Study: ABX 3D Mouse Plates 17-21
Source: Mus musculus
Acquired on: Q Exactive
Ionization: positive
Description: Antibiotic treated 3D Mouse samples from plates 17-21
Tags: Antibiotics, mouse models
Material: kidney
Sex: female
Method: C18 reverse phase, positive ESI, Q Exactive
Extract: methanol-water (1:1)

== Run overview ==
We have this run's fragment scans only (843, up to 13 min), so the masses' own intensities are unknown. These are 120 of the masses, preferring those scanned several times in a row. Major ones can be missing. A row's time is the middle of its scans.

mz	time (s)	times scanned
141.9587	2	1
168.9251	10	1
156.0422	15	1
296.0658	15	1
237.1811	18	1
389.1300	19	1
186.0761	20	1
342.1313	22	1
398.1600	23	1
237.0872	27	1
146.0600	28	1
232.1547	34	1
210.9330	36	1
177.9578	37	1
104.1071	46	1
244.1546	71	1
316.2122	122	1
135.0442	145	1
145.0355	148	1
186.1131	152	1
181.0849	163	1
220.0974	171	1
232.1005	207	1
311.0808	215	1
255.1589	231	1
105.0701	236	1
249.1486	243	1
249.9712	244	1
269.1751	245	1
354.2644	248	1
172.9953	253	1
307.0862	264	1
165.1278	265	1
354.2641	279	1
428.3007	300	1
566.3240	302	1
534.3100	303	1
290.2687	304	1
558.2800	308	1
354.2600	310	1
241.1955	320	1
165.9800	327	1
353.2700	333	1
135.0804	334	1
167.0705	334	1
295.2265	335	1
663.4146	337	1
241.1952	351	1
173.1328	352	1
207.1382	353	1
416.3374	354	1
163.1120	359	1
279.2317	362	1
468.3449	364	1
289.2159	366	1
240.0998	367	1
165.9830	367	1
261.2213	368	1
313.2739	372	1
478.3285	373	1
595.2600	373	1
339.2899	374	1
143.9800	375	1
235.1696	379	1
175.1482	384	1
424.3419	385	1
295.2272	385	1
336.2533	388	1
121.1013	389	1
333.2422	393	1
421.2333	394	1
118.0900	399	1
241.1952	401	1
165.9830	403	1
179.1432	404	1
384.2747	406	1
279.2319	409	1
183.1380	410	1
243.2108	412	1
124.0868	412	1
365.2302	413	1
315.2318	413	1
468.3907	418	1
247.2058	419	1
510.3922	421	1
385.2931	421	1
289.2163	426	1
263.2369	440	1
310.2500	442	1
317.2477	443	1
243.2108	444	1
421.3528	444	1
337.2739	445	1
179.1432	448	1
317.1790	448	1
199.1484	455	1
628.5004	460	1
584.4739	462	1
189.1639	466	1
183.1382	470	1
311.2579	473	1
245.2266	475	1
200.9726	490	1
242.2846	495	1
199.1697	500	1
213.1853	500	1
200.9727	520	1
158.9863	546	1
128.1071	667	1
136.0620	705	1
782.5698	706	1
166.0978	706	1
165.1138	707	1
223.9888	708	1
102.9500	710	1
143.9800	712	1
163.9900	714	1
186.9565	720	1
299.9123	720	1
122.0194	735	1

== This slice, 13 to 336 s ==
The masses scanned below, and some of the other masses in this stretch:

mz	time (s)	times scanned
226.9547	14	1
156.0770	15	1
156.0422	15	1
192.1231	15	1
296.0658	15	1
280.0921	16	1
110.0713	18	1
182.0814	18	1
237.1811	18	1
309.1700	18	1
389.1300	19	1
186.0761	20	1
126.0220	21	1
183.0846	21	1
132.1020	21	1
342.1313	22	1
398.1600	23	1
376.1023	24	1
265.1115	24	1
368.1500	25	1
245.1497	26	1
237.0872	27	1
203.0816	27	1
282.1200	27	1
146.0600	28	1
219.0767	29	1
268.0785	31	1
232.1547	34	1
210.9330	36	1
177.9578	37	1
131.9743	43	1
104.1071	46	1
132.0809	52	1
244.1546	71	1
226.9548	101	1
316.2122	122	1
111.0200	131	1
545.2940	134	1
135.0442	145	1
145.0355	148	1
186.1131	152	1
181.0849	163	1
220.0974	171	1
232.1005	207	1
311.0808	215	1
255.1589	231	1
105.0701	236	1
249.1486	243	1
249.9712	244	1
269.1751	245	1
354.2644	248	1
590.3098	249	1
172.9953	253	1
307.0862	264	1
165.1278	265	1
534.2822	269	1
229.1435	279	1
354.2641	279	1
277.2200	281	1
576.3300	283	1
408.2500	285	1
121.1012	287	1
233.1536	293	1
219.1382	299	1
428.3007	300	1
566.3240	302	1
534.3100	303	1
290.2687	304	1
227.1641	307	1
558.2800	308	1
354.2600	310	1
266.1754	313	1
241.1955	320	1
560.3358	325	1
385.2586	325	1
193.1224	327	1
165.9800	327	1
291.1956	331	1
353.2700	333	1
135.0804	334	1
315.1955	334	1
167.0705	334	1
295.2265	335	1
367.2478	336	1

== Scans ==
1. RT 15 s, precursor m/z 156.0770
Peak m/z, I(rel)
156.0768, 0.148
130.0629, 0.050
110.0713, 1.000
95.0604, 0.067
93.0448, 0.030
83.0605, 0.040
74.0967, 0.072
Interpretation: The ion is C6H10N3O2+. Likely class: Carboxylic acids and derivatives.
Peak formulas, by exact mass: 95.0604: C5H7N2+ (CH3NO2 lost); 110.0713: C5H8N3+ (CH2O2 lost); 156.0768: C6H10N3O2+ (precursor)

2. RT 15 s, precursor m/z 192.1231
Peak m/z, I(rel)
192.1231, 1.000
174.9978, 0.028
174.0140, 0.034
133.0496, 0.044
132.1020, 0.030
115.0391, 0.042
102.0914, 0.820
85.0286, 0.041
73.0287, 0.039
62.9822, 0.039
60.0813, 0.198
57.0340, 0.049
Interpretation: The ion is C8H18NO4+.
Candidates for C8H18NO4 [M]+, with the chance of each: C[N+](C)(C)CC(O)C(O)C(O)C=O (in silico): 0.10; C[N+](C)(C)CC1OC(O)C(O)C1O (in silico): 0.05; none of these: 0.85
Peak formulas, by exact mass: 57.0340: C3H5O+; 60.0813: C3H10N+; 73.0287: C3H5O2+; 85.0286: C4H5O2+; 102.0914: C5H12NO+ (C3H6O3 lost); 115.0391: C5H7O3+; 133.0496: C5H9O4+ (C3H9N lost); 192.1231: C8H18NO4+ (precursor)

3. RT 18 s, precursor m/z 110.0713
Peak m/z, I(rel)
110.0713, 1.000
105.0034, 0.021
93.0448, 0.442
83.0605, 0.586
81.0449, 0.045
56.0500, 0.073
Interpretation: The ion is C5H8N3+. May be an in-source fragment.
Peak formulas, by exact mass: 56.0500: C3H6N+ (C2H2N2 lost); 81.0449: C4H5N2+ (CH3N lost); 83.0605: C4H7N2+ (HCN lost); 93.0448: C5H5N2+ (NH3 lost); 110.0713: C5H8N3+ (precursor)

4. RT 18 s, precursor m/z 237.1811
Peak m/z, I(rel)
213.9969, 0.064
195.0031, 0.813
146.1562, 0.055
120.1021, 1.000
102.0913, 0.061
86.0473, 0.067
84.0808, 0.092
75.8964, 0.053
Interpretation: Small ions: 120.1021 C5H14NO2+, 102.0913 C5H12NO+. Formula: undetermined. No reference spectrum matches.

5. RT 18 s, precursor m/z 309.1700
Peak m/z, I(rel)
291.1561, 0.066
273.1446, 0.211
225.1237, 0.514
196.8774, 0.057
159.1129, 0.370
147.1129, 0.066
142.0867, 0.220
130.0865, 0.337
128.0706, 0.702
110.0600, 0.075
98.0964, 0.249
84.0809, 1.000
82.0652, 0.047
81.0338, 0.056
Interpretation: Small ions: 159.1129 C7H15N2O2+, 147.1129 C6H15N2O2+, 142.0867 C7H12NO2+, 130.0865 C6H12NO2+, 128.0706 C6H10NO2+, 110.0600 C6H8NO+, 98.0964 C6H12N+, 84.0809 C5H10N+, 81.0338 C5H5O+. Formula: undetermined. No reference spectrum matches.

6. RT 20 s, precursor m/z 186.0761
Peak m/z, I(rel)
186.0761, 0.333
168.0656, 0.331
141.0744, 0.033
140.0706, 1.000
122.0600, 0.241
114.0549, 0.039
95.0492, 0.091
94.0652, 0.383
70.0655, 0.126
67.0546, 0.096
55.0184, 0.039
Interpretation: Likely formula C8H11NO4 ([M+H]+, ion C8H12NO4+). Likely class: Carboxylic acids and derivatives.
Candidates for C8H11NO4 [M+H]+, with the chance of each: 2-aminooct-4-ynedioic acid, NC(CC#CCCC(=O)O)C(=O)O: 0.21; 3-[(E)-2-carboxyethenyl]pyrrolidine-2-carboxylic acid, O=C(O)C=CC1CCNC1C(=O)O: 0.04; 2-amino-4-prop-1-ynylpentanedioic acid, CC#CC(CC(N)C(=O)O)C(=O)O: 0.04; none of these: 0.71
Peak formulas, by exact mass: 67.0546: C5H7+; 70.0655: C4H8N+; 94.0652: C6H8N+ (C2H4O4 lost); 95.0492: C6H7O+ (C2H5NO3 lost); 122.0600: C7H8NO+ (CH2O2 + H2O lost); 140.0706: C7H10NO2+ (CH2O2 lost); 168.0656: C8H10NO3+ (H2O lost); 186.0761: C8H12NO4+ (precursor)

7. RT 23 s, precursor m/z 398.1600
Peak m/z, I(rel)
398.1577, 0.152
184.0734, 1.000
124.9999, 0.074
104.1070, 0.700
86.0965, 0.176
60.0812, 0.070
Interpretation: Formula only (level 4): C22H23NO6, [M+H]+.
Peak formulas, by exact mass: 60.0812: C3H10N+; 86.0965: C5H12N+; 104.1070: C5H14NO+; 398.1577: C22H24NO6+ (precursor)

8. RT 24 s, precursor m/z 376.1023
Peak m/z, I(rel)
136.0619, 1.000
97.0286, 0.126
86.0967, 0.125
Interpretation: Likely formula C12H18N5O7P ([M+H]+, ion C12H19N5O7P+). Likely class: Purine nucleotides.
Candidates for C12H18N5O7P [M+H]+, with the chance of each: CCOP(=O)(O)OC1C(O)C(CO)OC1n1cnc2c(N)ncnc21 (in silico): 0.14; CCOP(=O)(O)OC1C(CO)OC(n2cnc3c(N)ncnc32)C1O (in silico): 0.07; none of these: 0.79
Peak formulas, by exact mass: 86.0967: C5H12N+; 97.0286: C5H5O2+; 136.0619: C5H6N5+

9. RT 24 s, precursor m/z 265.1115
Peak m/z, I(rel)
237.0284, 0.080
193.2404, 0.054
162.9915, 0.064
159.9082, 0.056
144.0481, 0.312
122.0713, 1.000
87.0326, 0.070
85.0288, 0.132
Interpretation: The ion is C12H17N4OS+. Likely class: Diazines. A better scan would help confirm this.
Peak formulas, by exact mass: 122.0713: C6H8N3+; 144.0481: C6H10NOS+

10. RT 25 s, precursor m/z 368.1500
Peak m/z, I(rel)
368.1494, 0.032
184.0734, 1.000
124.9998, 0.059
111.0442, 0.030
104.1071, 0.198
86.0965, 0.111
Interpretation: Formula only (level 4): ion C21H22NO5+; adduct uncertain.
Peak formulas, by exact mass: 86.0965: C5H12N+; 104.1071: C5H14NO+; 368.1494: C21H22NO5+ (precursor)

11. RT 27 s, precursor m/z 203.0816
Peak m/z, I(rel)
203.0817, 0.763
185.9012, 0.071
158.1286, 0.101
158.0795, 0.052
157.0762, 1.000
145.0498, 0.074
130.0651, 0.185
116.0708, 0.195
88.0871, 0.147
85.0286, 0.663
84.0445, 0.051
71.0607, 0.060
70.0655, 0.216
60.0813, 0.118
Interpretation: The ion is C11H11N2O2+.
Candidates for C11H10N2O2 [M+H]+, with the chance of each: Imino-tryptophan, N=C(Cc1c[nH]c2ccccc12)C(=O)O: 0.07; 1,2,3,6-tetrahydropyrrolo[3,2-e]indole-2-carboxylic acid, O=C(O)C1Cc2c(ccc3[nH]ccc23)N1: 0.05; none of these: 0.88
Peak formulas, by exact mass: 71.0607: C3H7N2+; 84.0445: C4H6NO+; 85.0286: C4H5O2+; 130.0651: C9H8N+ (C2H3NO2 lost); 157.0762: C10H9N2+ (CH2O2 lost); 203.0817: C11H11N2O2+ (precursor)

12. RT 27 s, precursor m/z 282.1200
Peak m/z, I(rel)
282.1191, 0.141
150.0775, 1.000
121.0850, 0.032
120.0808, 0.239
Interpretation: The ion is C11H16N5O4+. Likely class: Purine nucleosides.
Peak formulas, by exact mass: 120.0808: C8H10N+; 150.0775: C6H8N5+; 282.1191: C11H16N5O4+ (precursor)

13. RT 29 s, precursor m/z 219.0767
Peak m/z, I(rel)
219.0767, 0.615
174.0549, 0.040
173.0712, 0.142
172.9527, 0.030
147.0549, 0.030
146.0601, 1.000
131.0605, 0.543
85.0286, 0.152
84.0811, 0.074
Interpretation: Likely formula C11H10N2O3 ([M+H]+, ion C11H11N2O3+).
Peak formulas, by exact mass: 85.0286: C4H5O2+; 131.0605: C8H7N2+ (C3H4O3 lost); 146.0601: C9H8NO+ (C2H3NO2 lost); 173.0712: C10H9N2O+ (CH2O2 lost); 219.0767: C11H11N2O3+ (precursor)

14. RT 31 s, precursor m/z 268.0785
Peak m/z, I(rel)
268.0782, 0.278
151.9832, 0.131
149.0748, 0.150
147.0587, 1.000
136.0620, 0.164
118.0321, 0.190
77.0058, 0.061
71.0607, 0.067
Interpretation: Likely formula C8H17N3O3S2 ([M+H]+, ion C8H18N3O3S2+). Likely class: Carboxylic acids and derivatives.
Candidates for C8H17N3O3S2 [M+H]+, with the chance of each: NCCC(=O)NCCSSCC(N)C(=O)O (in silico): 0.21; none of these: 0.79
Peak formulas, by exact mass: 71.0607: C3H7N2+; 77.0058: C2H5OS+; 118.0321: C4H8NOS+; 147.0587: C5H11N2OS+; 149.0748: C5H13N2OS+; 151.9832: C3H6NO2S2+; 268.0782: C8H18N3O3S2+ (precursor)

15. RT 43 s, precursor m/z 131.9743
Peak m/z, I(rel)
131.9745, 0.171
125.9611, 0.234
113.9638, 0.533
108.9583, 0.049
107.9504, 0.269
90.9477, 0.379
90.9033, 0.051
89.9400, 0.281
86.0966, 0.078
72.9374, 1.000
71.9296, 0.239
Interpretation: Reads as inorganic or metal-containing ion.

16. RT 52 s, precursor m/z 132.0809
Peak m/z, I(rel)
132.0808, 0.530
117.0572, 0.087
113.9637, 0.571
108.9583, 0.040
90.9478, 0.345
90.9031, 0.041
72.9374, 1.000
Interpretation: Tentative composition C9H10N+. Much of the strong signal is not assigned to this ion.

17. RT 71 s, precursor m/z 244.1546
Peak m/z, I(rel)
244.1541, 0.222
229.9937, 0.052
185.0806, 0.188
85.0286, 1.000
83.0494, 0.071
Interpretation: The ion is C12H22NO4+. Likely class: Fatty Acyls.
Peak formulas, by exact mass: 83.0494: C5H7O+; 85.0286: C4H5O2+; 185.0806: C9H13O4+ (C3H9N lost); 244.1541: C12H22NO4+ (precursor)

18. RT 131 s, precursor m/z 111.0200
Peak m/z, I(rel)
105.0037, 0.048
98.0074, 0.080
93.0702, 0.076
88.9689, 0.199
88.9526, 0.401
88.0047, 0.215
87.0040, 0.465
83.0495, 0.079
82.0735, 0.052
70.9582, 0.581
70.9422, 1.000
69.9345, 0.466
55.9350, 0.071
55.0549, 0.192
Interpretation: Reads as inorganic or metal-containing ion.

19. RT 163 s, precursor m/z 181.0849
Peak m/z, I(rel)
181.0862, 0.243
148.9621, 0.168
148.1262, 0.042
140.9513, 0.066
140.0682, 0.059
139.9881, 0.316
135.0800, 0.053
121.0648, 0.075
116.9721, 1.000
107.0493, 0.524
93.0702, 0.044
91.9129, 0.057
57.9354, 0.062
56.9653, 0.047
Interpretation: Small ions: 121.0648 C8H9O+, 107.0493 C7H7O+. Formula: undetermined. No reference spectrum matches.

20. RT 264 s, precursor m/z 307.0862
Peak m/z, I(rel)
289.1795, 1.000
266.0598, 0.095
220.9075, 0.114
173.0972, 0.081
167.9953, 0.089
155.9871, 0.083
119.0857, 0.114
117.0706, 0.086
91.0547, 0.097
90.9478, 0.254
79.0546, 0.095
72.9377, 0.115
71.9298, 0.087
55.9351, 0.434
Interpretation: Small ions: 119.0857 C9H11+, 117.0706 C9H9+, 91.0547 C7H7+, 79.0546 C6H7+. Formula: undetermined. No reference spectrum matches.

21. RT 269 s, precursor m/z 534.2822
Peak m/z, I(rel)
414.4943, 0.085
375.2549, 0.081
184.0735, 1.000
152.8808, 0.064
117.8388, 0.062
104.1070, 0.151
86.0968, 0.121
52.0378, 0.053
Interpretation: Small ions: 104.1070 C5H14NO+, 86.0968 C5H12N+. Candidate ion formulas, none certain: C25H45NO9P+ 0.24. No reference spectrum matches.

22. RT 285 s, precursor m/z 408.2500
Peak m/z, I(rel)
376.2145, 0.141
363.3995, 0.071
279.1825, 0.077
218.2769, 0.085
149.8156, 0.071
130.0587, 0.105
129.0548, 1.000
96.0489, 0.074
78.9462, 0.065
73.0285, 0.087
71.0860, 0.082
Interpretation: Small ions: 129.0548 C6H9O3+, 73.0285 C3H5O2+, 71.0860 C5H11+. Formula: undetermined. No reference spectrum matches.

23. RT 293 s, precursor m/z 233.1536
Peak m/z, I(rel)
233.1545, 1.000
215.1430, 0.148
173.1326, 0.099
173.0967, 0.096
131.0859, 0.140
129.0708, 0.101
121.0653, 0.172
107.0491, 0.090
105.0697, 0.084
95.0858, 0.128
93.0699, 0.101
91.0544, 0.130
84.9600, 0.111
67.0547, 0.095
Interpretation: The ion is C15H21O2+.
Peak formulas, by exact mass: 67.0547: C5H7+; 91.0544: C7H7+; 93.0699: C7H9+; 95.0858: C7H11+; 105.0697: C8H9+; 107.0491: C7H7O+; 121.0653: C8H9O+; 129.0708: C10H9+; 131.0859: C10H11+; 173.0967: C12H13O+ (C3H8O lost); 173.1326: C13H17+ (C2H4O2 lost); 215.1430: C15H19O+ (H2O lost); 233.1545: C15H21O2+ (precursor)

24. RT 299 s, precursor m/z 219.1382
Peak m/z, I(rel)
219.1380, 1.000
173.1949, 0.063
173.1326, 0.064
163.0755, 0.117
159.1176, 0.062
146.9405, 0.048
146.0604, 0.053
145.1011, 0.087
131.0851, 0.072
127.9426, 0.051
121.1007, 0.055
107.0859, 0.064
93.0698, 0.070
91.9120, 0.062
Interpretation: The ion is C14H19O2+.
Peak formulas, by exact mass: 93.0698: C7H9+; 107.0859: C8H11+; 121.1007: C9H13+ (C5H6O2 lost); 131.0851: C10H11+ (C4H8O2 lost); 145.1011: C11H13+ (C3H6O2 lost); 159.1176: C12H15+ (C2H4O2 lost); 163.0755: C10H11O2+ (C4H8 lost); 173.1326: C13H17+ (CH2O2 lost); 219.1380: C14H19O2+ (precursor)

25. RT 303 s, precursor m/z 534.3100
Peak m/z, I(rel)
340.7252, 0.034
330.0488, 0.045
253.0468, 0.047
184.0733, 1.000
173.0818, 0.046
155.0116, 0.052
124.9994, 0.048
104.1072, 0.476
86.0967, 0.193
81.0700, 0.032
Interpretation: Small ions: 104.1072 C5H14NO+, 86.0967 C5H12N+. Formula: undetermined. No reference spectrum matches.

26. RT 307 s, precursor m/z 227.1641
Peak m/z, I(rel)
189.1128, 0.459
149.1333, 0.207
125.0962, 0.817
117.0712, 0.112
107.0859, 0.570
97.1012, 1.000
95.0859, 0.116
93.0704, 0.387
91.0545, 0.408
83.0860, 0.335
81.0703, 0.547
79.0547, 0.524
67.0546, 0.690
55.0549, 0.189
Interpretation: The ion is C13H23O3+. A better scan would help confirm this.
Peak formulas, by exact mass: 55.0549: C4H7+; 67.0546: C5H7+; 79.0547: C6H7+; 81.0703: C6H9+; 83.0860: C6H11+; 91.0545: C7H7+; 93.0704: C7H9+; 95.0859: C7H11+; 97.1012: C7H13+; 107.0859: C8H11+; 125.0962: C8H13O+; 149.1333: C11H17+ (C2H6O3 lost)

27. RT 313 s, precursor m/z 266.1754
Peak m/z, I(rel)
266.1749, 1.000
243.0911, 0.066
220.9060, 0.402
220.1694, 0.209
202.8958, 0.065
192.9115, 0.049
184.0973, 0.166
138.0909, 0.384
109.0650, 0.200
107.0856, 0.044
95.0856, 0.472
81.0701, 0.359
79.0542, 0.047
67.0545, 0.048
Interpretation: The ion is C15H24NO3+.
Peak formulas, by exact mass: 67.0545: C5H7+; 79.0542: C6H7+; 81.0701: C6H9+; 95.0856: C7H11+; 107.0856: C8H11+; 109.0650: C7H9O+; 138.0909: C8H12NO+; 184.0973: C9H14NO3+ (C6H10 lost); 220.1694: C14H22NO+ (CH2O2 lost); 266.1749: C15H24NO3+ (precursor)

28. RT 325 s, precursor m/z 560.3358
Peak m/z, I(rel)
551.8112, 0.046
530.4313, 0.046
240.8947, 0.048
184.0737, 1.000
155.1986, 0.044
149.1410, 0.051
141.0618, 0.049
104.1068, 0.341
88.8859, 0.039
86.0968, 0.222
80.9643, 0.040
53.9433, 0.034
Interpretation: Likely formula C28H50NO8P ([M+H]+, ion C28H51NO8P+). Likely class: Glycerophospholipids.
Peak formulas, by exact mass: 86.0968: C5H12N+; 104.1068: C5H14NO+; 184.0737: C5H15NO4P+

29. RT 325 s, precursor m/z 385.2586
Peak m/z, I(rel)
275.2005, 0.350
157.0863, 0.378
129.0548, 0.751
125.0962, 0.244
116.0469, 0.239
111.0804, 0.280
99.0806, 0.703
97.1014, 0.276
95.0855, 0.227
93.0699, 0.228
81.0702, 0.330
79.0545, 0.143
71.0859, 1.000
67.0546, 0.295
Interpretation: Tentative composition C21H37O6+.
Peak formulas, by exact mass: 67.0546: C5H7+; 71.0859: C5H11+; 79.0545: C6H7+; 81.0702: C6H9+; 93.0699: C7H9+; 95.0855: C7H11+; 97.1014: C7H13+; 99.0806: C6H11O+; 111.0804: C7H11O+; 125.0962: C8H13O+; 129.0548: C6H9O3+; 157.0863: C8H13O3+; 275.2005: C18H27O2+

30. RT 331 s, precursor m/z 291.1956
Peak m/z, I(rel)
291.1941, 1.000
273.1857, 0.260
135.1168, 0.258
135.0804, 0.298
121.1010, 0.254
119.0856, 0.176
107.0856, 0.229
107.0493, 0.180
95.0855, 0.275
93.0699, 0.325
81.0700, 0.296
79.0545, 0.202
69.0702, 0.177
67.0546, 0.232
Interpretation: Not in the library, but it fragments like FA 18:4 offset by +13.9793 = +O -H2. Ion C18H27O3+, neutral C18H26O3. Likely change: CH2 oxidized to a carbonyl. The formula is firmer than the structure.
Peak formulas, by exact mass: 67.0546: C5H7+; 69.0702: C5H9+; 79.0545: C6H7+; 81.0700: C6H9+; 93.0699: C7H9+; 95.0855: C7H11+; 107.0493: C7H7O+; 107.0856: C8H11+; 119.0856: C9H11+; 121.1010: C9H13+; 135.0804: C9H11O+; 135.1168: C10H15+; 273.1857: C18H25O2+ (H2O lost); 291.1941: C18H27O3+ (precursor)

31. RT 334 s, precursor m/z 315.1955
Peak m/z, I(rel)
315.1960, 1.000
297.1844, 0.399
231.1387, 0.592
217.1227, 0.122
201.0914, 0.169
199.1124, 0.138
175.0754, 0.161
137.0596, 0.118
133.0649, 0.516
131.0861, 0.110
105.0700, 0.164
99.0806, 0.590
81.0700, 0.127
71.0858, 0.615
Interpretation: The ion is C20H27O3+.
Peak formulas, by exact mass: 71.0858: C5H11+; 81.0700: C6H9+; 99.0806: C6H11O+; 105.0700: C8H9+; 131.0861: C10H11+; 133.0649: C9H9O+; 137.0596: C8H9O2+; 175.0754: C11H11O2+; 199.1124: C14H15O+; 201.0914: C13H13O2+; 217.1227: C14H17O2+ (C6H10O lost); 231.1387: C15H19O2+ (C5H8O lost); 297.1844: C20H25O2+ (H2O lost); 315.1960: C20H27O3+ (precursor)

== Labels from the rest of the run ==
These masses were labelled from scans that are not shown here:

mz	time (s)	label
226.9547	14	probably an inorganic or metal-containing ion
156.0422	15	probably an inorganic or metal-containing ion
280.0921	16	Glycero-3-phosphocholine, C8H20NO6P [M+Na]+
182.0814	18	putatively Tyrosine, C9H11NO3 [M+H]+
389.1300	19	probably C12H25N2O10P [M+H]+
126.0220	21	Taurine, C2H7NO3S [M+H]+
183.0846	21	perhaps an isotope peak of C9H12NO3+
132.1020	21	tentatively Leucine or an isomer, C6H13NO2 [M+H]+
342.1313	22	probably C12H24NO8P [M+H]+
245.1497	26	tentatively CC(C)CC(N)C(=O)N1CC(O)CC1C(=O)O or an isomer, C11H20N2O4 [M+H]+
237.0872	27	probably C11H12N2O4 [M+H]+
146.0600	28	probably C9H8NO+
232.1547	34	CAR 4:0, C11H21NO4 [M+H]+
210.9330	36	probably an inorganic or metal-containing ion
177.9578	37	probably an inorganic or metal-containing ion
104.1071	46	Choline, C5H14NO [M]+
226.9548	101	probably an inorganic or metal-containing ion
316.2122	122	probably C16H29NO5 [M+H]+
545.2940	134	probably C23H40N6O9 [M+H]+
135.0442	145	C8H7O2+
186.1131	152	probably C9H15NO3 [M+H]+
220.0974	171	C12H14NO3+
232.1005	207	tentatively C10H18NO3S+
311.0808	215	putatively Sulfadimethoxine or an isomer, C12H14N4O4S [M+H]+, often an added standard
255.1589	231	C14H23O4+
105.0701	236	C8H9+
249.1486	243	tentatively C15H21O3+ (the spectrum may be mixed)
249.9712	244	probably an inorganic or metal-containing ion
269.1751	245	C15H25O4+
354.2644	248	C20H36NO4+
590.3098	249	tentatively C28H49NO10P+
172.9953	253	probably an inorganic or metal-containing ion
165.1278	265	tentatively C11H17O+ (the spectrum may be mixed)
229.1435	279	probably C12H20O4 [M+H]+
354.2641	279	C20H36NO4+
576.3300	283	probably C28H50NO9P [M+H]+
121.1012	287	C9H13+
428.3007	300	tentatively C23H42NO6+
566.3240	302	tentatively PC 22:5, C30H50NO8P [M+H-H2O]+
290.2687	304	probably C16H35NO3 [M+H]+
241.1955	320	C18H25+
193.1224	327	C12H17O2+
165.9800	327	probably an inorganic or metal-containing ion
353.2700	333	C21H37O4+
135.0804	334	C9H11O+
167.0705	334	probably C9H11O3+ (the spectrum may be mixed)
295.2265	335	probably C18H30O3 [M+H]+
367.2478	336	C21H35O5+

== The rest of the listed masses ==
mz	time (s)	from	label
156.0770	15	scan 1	C6H10N3O2+
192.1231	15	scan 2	C8H18NO4+
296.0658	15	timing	probably [M+K]+ of the molecule that gives 280.0921 (Glycero-3-phosphocholine)
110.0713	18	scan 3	C5H8N3+
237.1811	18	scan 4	not assigned
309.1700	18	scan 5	not assigned
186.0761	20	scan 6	probably C8H11NO4 [M+H]+
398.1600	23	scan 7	probably C22H23NO6 [M+H]+
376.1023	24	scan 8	probably C12H18N5O7P [M+H]+
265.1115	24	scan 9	probably C12H17N4OS+
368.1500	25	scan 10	C21H22NO5+
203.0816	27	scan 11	C11H11N2O2+
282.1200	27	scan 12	C11H16N5O4+
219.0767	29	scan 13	probably C11H10N2O3 [M+H]+
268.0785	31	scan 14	probably C8H17N3O3S2 [M+H]+
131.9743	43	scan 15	probably an inorganic or metal-containing ion
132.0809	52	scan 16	tentatively C9H10N+ (the spectrum may be mixed)
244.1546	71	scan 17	C12H22NO4+
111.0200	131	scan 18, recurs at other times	probably an inorganic or metal-containing ion (perhaps background, or a peak's tail)
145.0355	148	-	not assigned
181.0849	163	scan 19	not assigned
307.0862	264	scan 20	not assigned
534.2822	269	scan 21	not assigned
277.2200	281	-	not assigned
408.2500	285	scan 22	not assigned
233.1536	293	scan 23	C15H21O2+
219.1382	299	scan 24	C14H19O2+
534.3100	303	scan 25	not assigned
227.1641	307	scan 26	probably C13H23O3+
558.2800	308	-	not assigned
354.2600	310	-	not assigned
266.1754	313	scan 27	C15H24NO3+
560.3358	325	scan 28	probably C28H50NO8P [M+H]+
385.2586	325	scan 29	tentatively C21H37O6+
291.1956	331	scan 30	C18H27O3+
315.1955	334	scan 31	C20H27O3+

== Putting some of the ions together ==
- At 16 s, 2 masses probably come from one molecule, Glycero-3-phosphocholine (C8H20NO6P): 280.0921 [M+Na]+ and 296.0658 [M+K]+.